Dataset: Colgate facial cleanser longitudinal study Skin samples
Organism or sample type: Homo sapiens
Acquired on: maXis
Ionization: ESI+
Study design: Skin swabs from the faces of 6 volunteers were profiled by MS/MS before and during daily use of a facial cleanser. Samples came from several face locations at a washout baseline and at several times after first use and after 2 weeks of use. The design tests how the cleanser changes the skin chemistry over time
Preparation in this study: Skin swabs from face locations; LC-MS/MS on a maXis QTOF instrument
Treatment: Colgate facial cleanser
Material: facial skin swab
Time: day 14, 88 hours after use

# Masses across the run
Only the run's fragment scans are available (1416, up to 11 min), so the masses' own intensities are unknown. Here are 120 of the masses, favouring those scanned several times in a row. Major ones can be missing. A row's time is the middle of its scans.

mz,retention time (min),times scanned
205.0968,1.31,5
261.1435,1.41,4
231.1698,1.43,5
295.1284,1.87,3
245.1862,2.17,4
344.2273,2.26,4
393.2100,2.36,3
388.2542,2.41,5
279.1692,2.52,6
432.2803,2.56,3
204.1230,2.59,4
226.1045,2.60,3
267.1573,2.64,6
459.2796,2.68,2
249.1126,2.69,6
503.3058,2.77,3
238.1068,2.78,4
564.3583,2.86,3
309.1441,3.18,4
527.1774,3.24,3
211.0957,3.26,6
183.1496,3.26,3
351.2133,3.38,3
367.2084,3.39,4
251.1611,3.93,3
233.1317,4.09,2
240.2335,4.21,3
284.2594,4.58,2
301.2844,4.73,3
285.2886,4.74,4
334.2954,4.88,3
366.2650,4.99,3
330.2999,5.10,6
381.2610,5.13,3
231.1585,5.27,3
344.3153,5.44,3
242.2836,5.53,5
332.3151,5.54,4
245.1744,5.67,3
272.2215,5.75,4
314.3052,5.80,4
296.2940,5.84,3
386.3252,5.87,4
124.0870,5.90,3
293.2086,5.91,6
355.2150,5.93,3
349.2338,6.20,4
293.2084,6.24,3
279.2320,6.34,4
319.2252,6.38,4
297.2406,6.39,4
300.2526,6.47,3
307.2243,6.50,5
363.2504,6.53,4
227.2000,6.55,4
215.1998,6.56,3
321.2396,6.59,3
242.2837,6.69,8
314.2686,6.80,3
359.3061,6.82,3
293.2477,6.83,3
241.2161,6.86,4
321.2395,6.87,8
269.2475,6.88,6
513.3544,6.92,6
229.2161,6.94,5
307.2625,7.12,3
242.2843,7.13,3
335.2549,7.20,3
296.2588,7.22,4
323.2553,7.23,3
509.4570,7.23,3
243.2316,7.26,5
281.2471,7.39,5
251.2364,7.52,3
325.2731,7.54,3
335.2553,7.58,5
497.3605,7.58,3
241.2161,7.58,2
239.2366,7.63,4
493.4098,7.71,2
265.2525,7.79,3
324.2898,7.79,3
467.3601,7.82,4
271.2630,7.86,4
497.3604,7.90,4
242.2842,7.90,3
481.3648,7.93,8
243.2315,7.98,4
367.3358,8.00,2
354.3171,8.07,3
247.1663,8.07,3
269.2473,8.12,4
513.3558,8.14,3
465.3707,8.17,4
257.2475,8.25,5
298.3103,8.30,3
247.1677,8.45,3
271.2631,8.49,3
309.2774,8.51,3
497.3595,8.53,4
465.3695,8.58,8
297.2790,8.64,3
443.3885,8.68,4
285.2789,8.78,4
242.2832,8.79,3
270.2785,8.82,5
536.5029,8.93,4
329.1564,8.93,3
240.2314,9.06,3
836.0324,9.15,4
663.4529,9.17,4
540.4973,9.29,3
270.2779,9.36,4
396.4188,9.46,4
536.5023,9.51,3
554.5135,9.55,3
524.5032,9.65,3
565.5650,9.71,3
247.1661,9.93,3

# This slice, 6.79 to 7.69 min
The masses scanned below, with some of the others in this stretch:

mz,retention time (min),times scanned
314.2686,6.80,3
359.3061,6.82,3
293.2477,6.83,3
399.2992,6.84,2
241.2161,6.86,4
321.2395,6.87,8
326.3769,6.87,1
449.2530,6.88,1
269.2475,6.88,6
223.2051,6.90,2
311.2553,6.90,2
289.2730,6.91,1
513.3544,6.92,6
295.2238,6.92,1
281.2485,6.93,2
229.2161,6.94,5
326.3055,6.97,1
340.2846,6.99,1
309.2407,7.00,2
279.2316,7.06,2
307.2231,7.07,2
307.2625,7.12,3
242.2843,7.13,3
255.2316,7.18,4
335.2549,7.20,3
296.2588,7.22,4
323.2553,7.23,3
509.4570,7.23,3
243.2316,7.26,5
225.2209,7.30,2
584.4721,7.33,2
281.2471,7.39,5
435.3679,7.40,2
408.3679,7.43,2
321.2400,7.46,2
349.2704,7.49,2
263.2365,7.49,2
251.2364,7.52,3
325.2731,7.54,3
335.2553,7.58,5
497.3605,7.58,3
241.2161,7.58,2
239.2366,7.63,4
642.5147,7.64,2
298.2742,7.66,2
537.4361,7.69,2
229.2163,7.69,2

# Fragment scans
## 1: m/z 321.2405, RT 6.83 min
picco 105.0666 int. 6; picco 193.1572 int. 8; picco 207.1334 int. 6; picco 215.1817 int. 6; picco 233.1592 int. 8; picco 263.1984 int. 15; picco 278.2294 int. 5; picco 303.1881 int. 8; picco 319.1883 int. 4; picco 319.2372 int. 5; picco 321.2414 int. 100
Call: The ion is C20H33O3+. A better scan would help confirm this.

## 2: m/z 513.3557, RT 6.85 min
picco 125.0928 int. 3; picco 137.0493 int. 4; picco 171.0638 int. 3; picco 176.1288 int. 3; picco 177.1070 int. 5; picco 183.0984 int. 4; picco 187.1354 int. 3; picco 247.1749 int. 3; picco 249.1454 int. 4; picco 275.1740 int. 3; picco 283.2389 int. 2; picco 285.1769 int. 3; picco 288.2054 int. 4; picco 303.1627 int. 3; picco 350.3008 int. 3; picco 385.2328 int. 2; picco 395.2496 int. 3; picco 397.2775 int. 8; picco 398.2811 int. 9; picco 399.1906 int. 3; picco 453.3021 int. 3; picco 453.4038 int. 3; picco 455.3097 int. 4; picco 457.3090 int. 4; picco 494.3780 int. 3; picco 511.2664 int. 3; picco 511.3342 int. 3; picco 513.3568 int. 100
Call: Best ion formula, uncertain: C30H50NaO5+. A better scan would help confirm this.

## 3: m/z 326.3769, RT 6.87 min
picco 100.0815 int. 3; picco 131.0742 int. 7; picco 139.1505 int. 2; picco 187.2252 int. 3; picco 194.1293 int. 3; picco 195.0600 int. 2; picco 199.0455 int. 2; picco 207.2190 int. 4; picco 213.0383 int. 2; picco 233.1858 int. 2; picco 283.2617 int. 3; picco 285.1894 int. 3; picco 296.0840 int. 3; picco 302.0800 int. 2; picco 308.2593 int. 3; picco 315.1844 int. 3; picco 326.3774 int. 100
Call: Best ion formula, uncertain: C22H48N+. A better scan would help confirm this.

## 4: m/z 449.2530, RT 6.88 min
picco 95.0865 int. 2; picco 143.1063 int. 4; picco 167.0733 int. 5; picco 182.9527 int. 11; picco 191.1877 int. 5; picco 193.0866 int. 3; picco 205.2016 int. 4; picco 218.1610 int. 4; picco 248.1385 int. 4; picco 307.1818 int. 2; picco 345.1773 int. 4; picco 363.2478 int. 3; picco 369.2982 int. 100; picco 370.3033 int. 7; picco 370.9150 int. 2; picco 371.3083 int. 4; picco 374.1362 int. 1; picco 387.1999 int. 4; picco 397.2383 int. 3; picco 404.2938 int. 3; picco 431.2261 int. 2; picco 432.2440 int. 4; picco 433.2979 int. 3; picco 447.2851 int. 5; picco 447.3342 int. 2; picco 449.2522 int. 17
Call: [M+Na]+ of C20H42O7S; probably 2-[2-(2-tetradecoxyethoxy)ethoxy]ethyl hydrogen sulfate, CCCCCCCCCCCCCCOCCOCCOCCOS(=O)(=O)O or a near isomer. Likely class: Organic sulfuric acids and derivatives.
Peak assignments:
- 167.0733 C6H15O3S+
- 369.2982 C20H42NaO4+ (loss of SO3)
- 449.2522 precursor

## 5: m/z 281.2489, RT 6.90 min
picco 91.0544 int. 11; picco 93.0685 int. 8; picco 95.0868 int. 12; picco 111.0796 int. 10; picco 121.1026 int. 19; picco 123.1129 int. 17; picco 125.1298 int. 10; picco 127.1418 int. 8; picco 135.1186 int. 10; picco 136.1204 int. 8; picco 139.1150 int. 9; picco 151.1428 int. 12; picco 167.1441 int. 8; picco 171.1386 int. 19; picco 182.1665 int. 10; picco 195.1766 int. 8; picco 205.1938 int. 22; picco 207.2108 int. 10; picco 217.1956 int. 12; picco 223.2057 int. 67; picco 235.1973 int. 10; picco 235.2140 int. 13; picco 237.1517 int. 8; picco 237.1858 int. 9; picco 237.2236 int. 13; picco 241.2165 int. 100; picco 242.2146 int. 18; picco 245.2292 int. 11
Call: Best ion formula, uncertain: C18H33O2+.
Peak assignments:
- 91.0544 C7H7+
- 93.0685 C7H9+
- 111.0796 C7H11O+
- 167.1441 C11H19O+
- 171.1386 C10H19O2+
- 205.1938 C15H25+ (loss of C3H8O2)
- 207.2108 C15H27+ (loss of C3H6O2)
- 217.1956 C16H25+
- 223.2057 C15H27O+ (loss of C3H6O)
- 237.1858 C15H25O2+ (loss of C3H8)
- 241.2165 C15H29O2+ (loss of C3H4)

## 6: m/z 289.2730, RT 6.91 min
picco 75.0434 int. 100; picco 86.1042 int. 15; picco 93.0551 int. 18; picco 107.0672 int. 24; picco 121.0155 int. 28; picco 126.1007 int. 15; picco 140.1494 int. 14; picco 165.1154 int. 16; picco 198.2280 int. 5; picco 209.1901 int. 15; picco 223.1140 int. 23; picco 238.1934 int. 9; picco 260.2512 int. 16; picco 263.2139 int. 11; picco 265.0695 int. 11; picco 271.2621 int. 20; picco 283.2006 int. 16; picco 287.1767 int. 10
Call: Best ion formula, uncertain: C17H37O3+.

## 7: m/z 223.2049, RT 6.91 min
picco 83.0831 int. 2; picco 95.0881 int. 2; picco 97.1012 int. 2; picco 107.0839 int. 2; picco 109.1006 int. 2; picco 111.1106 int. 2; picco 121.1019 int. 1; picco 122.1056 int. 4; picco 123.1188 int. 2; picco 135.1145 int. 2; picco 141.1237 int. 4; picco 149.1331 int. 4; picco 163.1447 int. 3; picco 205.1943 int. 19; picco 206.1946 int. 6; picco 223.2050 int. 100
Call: The ion is C15H27O+. A better scan would help confirm this.
Peak assignments:
- 97.1012 C7H13+
- 109.1006 C8H13+
- 121.1019 C9H13+
- 149.1331 C11H17+ (loss of C4H10O)
- 205.1943 C15H25+ (loss of H2O)
- 223.2050 precursor
Ranked candidates for C15H26O [M+H]+:
- Bisabolol, CC(C)=CCCC(C)(O)C1CC=C(C)CC1: 0.31
- Carotol, CC1=CCC2(C)CCC(C(C)C)C2(O)CC1: 0.07
- none of these: 0.62

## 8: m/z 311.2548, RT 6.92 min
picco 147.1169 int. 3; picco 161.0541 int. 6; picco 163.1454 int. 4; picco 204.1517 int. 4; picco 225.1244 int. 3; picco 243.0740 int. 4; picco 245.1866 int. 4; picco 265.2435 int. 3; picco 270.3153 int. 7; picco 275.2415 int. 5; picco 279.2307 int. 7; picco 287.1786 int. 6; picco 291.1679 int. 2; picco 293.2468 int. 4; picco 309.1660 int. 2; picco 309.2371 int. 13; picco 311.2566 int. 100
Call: Best ion formula, uncertain: C19H35O3+. A better scan would help confirm this.

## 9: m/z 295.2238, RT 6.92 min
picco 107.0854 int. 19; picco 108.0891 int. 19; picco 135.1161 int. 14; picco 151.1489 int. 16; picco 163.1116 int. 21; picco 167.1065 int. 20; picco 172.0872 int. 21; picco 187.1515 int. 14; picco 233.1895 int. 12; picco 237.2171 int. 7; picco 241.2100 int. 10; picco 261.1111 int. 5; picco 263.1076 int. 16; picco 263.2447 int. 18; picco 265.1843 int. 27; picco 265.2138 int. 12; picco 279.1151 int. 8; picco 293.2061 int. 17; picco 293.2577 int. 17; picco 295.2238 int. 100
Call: Best ion formula, uncertain: C18H31O3+. A better scan would help confirm this.

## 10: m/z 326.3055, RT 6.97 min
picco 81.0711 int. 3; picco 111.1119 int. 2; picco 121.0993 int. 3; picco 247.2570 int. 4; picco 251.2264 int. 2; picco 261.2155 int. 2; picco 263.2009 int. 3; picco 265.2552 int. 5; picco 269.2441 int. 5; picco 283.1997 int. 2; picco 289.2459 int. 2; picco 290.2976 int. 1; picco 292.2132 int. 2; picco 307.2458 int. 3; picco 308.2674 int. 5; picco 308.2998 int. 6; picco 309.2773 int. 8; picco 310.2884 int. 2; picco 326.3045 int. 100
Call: The ion is C20H40NO2+.

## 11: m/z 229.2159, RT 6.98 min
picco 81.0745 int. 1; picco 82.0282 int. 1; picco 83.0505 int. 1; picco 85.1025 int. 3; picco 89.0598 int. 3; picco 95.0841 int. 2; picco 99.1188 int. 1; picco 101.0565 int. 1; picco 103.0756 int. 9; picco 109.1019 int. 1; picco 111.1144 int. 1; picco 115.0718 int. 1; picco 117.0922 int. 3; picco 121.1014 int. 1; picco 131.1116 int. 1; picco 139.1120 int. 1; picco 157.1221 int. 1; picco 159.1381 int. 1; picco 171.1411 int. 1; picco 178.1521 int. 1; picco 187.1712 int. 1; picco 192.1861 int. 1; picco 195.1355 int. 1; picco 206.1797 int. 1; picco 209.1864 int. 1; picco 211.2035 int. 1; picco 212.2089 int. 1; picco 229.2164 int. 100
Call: Ion C14H29O2+, likely [M+H]+ of C14H28O2; structure open. Likely class: Fatty Acyls. A better scan would help confirm this.
Peak assignments:
- 95.0841 C7H11+
- 103.0756 C5H11O2+
- 109.1019 C8H13+
- 121.1014 C9H13+
- 157.1221 C9H17O2+ (loss of C5H12)
- 159.1381 C9H19O2+ (loss of C5H10)
- 211.2035 C14H27O+ (loss of H2O)
- 229.2164 precursor

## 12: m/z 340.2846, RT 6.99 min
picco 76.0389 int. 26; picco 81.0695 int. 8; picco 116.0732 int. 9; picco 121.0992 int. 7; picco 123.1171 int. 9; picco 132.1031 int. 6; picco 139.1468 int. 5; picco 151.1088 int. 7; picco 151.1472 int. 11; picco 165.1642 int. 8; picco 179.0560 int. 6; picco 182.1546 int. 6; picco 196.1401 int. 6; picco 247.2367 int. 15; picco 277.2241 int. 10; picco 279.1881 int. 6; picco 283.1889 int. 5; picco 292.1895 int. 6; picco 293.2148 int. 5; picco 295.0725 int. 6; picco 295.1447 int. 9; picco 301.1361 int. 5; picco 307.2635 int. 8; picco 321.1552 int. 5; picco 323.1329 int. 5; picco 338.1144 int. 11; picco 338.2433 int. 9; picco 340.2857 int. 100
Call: Tentatively the lipid FA 18:1 amide of glycine (C20H37NO3, [M+H]+).

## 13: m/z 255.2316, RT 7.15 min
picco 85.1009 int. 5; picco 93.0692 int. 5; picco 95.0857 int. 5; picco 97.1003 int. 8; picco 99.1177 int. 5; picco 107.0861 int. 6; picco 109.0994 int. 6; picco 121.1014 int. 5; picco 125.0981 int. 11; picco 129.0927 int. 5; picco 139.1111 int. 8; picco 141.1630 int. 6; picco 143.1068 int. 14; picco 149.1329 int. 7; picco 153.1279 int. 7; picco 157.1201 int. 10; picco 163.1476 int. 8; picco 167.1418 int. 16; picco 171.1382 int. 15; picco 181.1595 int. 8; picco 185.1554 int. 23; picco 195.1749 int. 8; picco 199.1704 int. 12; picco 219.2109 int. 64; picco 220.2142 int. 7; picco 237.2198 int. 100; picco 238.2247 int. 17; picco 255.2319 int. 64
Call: The ion is C16H31O2+.
Peak assignments:
- 85.1009 C6H13+
- 93.0692 C7H9+
- 95.0857 C7H11+
- 97.1003 C7H13+
- 99.1177 C7H15+
- 107.0861 C8H11+
- 121.1014 C9H13+
- 139.1111 C9H15O+
- 141.1630 C10H21+
- 143.1068 C8H15O2+
- 153.1279 C10H17O+
- 167.1418 C11H19O+ (loss of C5H12O)
- 171.1382 C10H19O2+ (loss of C6H12)
- 181.1595 C12H21O+ (loss of C4H10O)
- 195.1749 C13H23O+ (loss of C3H8O)
- 199.1704 C12H23O2+ (loss of C4H8)
- 219.2109 C16H27+ (loss of 2 H2O)
- 237.2198 C16H29O+ (loss of H2O)
- 255.2319 precursor

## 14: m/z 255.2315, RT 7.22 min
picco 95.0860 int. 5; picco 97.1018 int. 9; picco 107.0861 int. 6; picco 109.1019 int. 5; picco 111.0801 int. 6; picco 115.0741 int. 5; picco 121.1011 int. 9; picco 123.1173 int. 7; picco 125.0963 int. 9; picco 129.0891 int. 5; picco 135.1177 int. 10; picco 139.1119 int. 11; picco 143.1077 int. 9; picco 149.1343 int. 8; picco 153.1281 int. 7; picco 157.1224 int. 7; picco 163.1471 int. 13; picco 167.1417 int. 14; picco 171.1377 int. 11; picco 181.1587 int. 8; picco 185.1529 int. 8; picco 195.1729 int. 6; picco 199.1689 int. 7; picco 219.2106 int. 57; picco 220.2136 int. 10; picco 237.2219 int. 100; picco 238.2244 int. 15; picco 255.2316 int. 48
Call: The ion is C16H31O2+.
Peak assignments:
- 95.0860 C7H11+
- 97.1018 C7H13+
- 107.0861 C8H11+
- 109.1019 C8H13+
- 111.0801 C7H11O+
- 115.0741 C6H11O2+
- 121.1011 C9H13+
- 123.1173 C9H15+
- 125.0963 C8H13O+
- 135.1177 C10H15+
- 139.1119 C9H15O+
- 143.1077 C8H15O2+
- 153.1281 C10H17O+
- 157.1224 C9H17O2+ (loss of C7H14)
- 167.1417 C11H19O+ (loss of C5H12O)
- 171.1377 C10H19O2+ (loss of C6H12)
- 181.1587 C12H21O+ (loss of C4H10O)
- 185.1529 C11H21O2+ (loss of C5H10)
- 195.1729 C13H23O+ (loss of C3H8O)
- 199.1689 C12H23O2+ (loss of C4H8)
- 219.2106 C16H27+ (loss of 2 H2O)
- 237.2219 C16H29O+ (loss of H2O)
- 255.2316 precursor

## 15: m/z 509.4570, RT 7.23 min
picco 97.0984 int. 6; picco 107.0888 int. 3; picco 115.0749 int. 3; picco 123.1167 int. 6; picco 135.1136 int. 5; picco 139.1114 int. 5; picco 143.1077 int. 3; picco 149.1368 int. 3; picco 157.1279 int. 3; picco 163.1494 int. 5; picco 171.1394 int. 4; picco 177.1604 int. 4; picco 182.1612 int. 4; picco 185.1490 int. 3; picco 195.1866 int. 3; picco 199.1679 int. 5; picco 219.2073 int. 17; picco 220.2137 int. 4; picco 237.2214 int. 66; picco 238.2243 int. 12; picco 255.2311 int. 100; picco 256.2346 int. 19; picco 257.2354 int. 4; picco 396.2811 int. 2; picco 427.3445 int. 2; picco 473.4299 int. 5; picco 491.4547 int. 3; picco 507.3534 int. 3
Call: The ion is C32H61O4+. Another ion of the same compound would help confirm this.
Peak assignments:
- 123.1167 C9H15+
- 139.1114 C9H15O+
- 199.1679 C12H23O2+
- 237.2214 C16H29O+
- 255.2311 C16H31O2+

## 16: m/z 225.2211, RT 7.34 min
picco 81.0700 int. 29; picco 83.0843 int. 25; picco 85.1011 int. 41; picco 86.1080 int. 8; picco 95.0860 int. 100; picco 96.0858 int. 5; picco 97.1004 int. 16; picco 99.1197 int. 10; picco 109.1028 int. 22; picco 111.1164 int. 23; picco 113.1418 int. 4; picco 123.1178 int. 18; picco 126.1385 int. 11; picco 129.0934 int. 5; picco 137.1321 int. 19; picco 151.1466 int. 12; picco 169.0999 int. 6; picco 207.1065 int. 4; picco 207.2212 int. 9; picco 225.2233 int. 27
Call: The ion is C15H29O+.
Peak assignments:
- 81.0700 C6H9+
- 83.0843 C6H11+
- 85.1011 C6H13+
- 95.0860 C7H11+
- 97.1004 C7H13+
- 111.1164 C8H15+
- 123.1178 C9H15+
- 137.1321 C10H17+ (loss of C5H12O)
- 151.1466 C11H19+ (loss of C4H10O)
- 225.2233 precursor

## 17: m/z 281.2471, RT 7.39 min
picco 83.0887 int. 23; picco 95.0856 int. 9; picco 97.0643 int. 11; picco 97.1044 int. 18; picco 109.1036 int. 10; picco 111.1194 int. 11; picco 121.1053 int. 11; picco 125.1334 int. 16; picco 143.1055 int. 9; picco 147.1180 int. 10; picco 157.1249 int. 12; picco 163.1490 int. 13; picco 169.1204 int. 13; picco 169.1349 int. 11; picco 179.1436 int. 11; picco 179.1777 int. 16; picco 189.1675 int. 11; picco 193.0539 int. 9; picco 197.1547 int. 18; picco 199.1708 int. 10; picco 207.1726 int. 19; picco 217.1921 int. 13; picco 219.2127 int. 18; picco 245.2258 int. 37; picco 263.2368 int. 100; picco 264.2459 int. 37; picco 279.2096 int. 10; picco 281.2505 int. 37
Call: The ion is C18H33O2+.
Peak assignments:
- 95.0856 C7H11+
- 97.0643 C6H9O+
- 125.1334 C9H17+
- 143.1055 C8H15O2+
- 163.1490 C12H19+
- 179.1436 C12H19O+
- 179.1777 C13H23+
- 197.1547 C12H21O2+ (loss of C6H12)
- 207.1726 C14H23O+ (loss of C4H10O)
- 245.2258 C18H29+ (loss of 2 H2O)
- 263.2368 C18H31O+ (loss of H2O)

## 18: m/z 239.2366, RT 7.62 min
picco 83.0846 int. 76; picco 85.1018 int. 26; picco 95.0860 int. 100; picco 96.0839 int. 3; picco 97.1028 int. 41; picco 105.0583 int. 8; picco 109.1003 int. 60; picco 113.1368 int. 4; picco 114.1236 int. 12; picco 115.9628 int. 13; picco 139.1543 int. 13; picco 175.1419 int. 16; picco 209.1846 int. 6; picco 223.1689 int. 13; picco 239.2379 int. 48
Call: The ion is C16H31O+.
Peak assignments:
- 83.0846 C6H11+
- 85.1018 C6H13+
- 95.0860 C7H11+
- 109.1003 C8H13+
- 239.2379 precursor
Ranked candidates:
- Palmitic acid, CCCCCCCCCCCCCCCC(=O)O as [M+H-H2O]+: 0.13
- Muscone, CC1CCCCCCCCCCCCC(=O)C1 as [M+H]+: 0.07
- 4-hydroxyhexadecan-2-one, CCCCCCCCCCCCC(O)CC(C)=O as [M+H-H2O]+: 0.03
- 5-hydroxyhexadecan-3-one, CCCCCCCCCCCC(O)CC(=O)CC as [M+H-H2O]+: 0.03
- none of these: 0.74

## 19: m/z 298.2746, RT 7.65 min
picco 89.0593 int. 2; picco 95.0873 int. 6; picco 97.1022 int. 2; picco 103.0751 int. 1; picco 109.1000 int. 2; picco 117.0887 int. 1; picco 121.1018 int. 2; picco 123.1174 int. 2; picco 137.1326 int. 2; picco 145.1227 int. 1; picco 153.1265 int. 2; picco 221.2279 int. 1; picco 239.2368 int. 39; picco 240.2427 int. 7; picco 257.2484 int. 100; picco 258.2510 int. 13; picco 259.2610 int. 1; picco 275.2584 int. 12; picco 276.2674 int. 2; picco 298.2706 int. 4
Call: The ion is C18H36NO2+.
Peak assignments:
- 239.2368 C16H31O+ (loss of C2H5NO)
- 257.2484 C16H33O2+ (loss of C2H3N)
- 298.2706 precursor

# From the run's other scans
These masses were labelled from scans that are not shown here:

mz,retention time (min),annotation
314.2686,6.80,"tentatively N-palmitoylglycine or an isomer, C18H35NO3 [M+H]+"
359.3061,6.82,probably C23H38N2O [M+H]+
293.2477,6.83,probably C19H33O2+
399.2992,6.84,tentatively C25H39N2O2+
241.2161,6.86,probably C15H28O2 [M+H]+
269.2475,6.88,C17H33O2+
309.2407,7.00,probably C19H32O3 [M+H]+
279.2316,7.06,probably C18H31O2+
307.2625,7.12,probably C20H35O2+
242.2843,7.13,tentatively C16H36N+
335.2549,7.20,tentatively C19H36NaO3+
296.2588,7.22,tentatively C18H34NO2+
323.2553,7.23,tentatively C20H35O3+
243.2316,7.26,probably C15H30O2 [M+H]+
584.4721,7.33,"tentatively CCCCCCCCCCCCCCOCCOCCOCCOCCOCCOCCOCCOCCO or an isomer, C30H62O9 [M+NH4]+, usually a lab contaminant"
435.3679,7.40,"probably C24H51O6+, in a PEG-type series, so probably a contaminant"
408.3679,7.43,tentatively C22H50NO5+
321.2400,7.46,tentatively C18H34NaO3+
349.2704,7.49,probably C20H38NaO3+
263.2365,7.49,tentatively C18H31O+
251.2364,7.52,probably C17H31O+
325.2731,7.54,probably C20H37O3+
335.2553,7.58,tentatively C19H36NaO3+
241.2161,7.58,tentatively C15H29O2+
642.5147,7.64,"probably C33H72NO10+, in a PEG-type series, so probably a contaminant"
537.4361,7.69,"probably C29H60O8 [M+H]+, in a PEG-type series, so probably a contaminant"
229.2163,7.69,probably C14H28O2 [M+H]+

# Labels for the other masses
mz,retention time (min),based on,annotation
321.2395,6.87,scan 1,probably C20H33O3+
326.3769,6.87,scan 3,tentatively C22H48N+
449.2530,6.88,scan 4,"likely 2-[2-(2-tetradecoxyethoxy)ethoxy]ethyl hydrogen sulfate or an isomer, C20H42O7S [M+Na]+, usually a lab contaminant"
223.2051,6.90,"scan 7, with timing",probably [M+H-H2O]+ of the molecule that gives 241.2161 (C15H28O2)
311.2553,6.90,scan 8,"tentatively C19H35O3+, in a PEG-type series, so probably a contaminant"
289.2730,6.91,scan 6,tentatively C17H37O3+
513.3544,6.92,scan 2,tentatively C30H50NaO5+
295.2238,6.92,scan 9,tentatively C18H31O3+
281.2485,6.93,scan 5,tentatively C18H33O2+
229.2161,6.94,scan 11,probably C14H28O2 [M+H]+
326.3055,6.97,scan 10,probably C20H40NO2+
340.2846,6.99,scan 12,"tentatively FA 18:1 amide of glycine, C20H37NO3 [M+H]+"
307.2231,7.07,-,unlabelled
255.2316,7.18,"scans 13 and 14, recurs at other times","C16H31O2+ (perhaps background, or a peak's tail)"
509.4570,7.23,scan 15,probably C32H61O4+
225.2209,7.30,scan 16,C15H29O+
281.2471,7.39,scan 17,C18H33O2+
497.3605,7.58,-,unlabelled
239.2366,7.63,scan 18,C16H31O+
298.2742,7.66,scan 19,C18H36NO2+

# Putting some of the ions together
- At 6.86 min, 2 masses probably come from one molecule, C15H28O2: 241.2161 [M+H]+ and 223.2051 [M+H-H2O]+.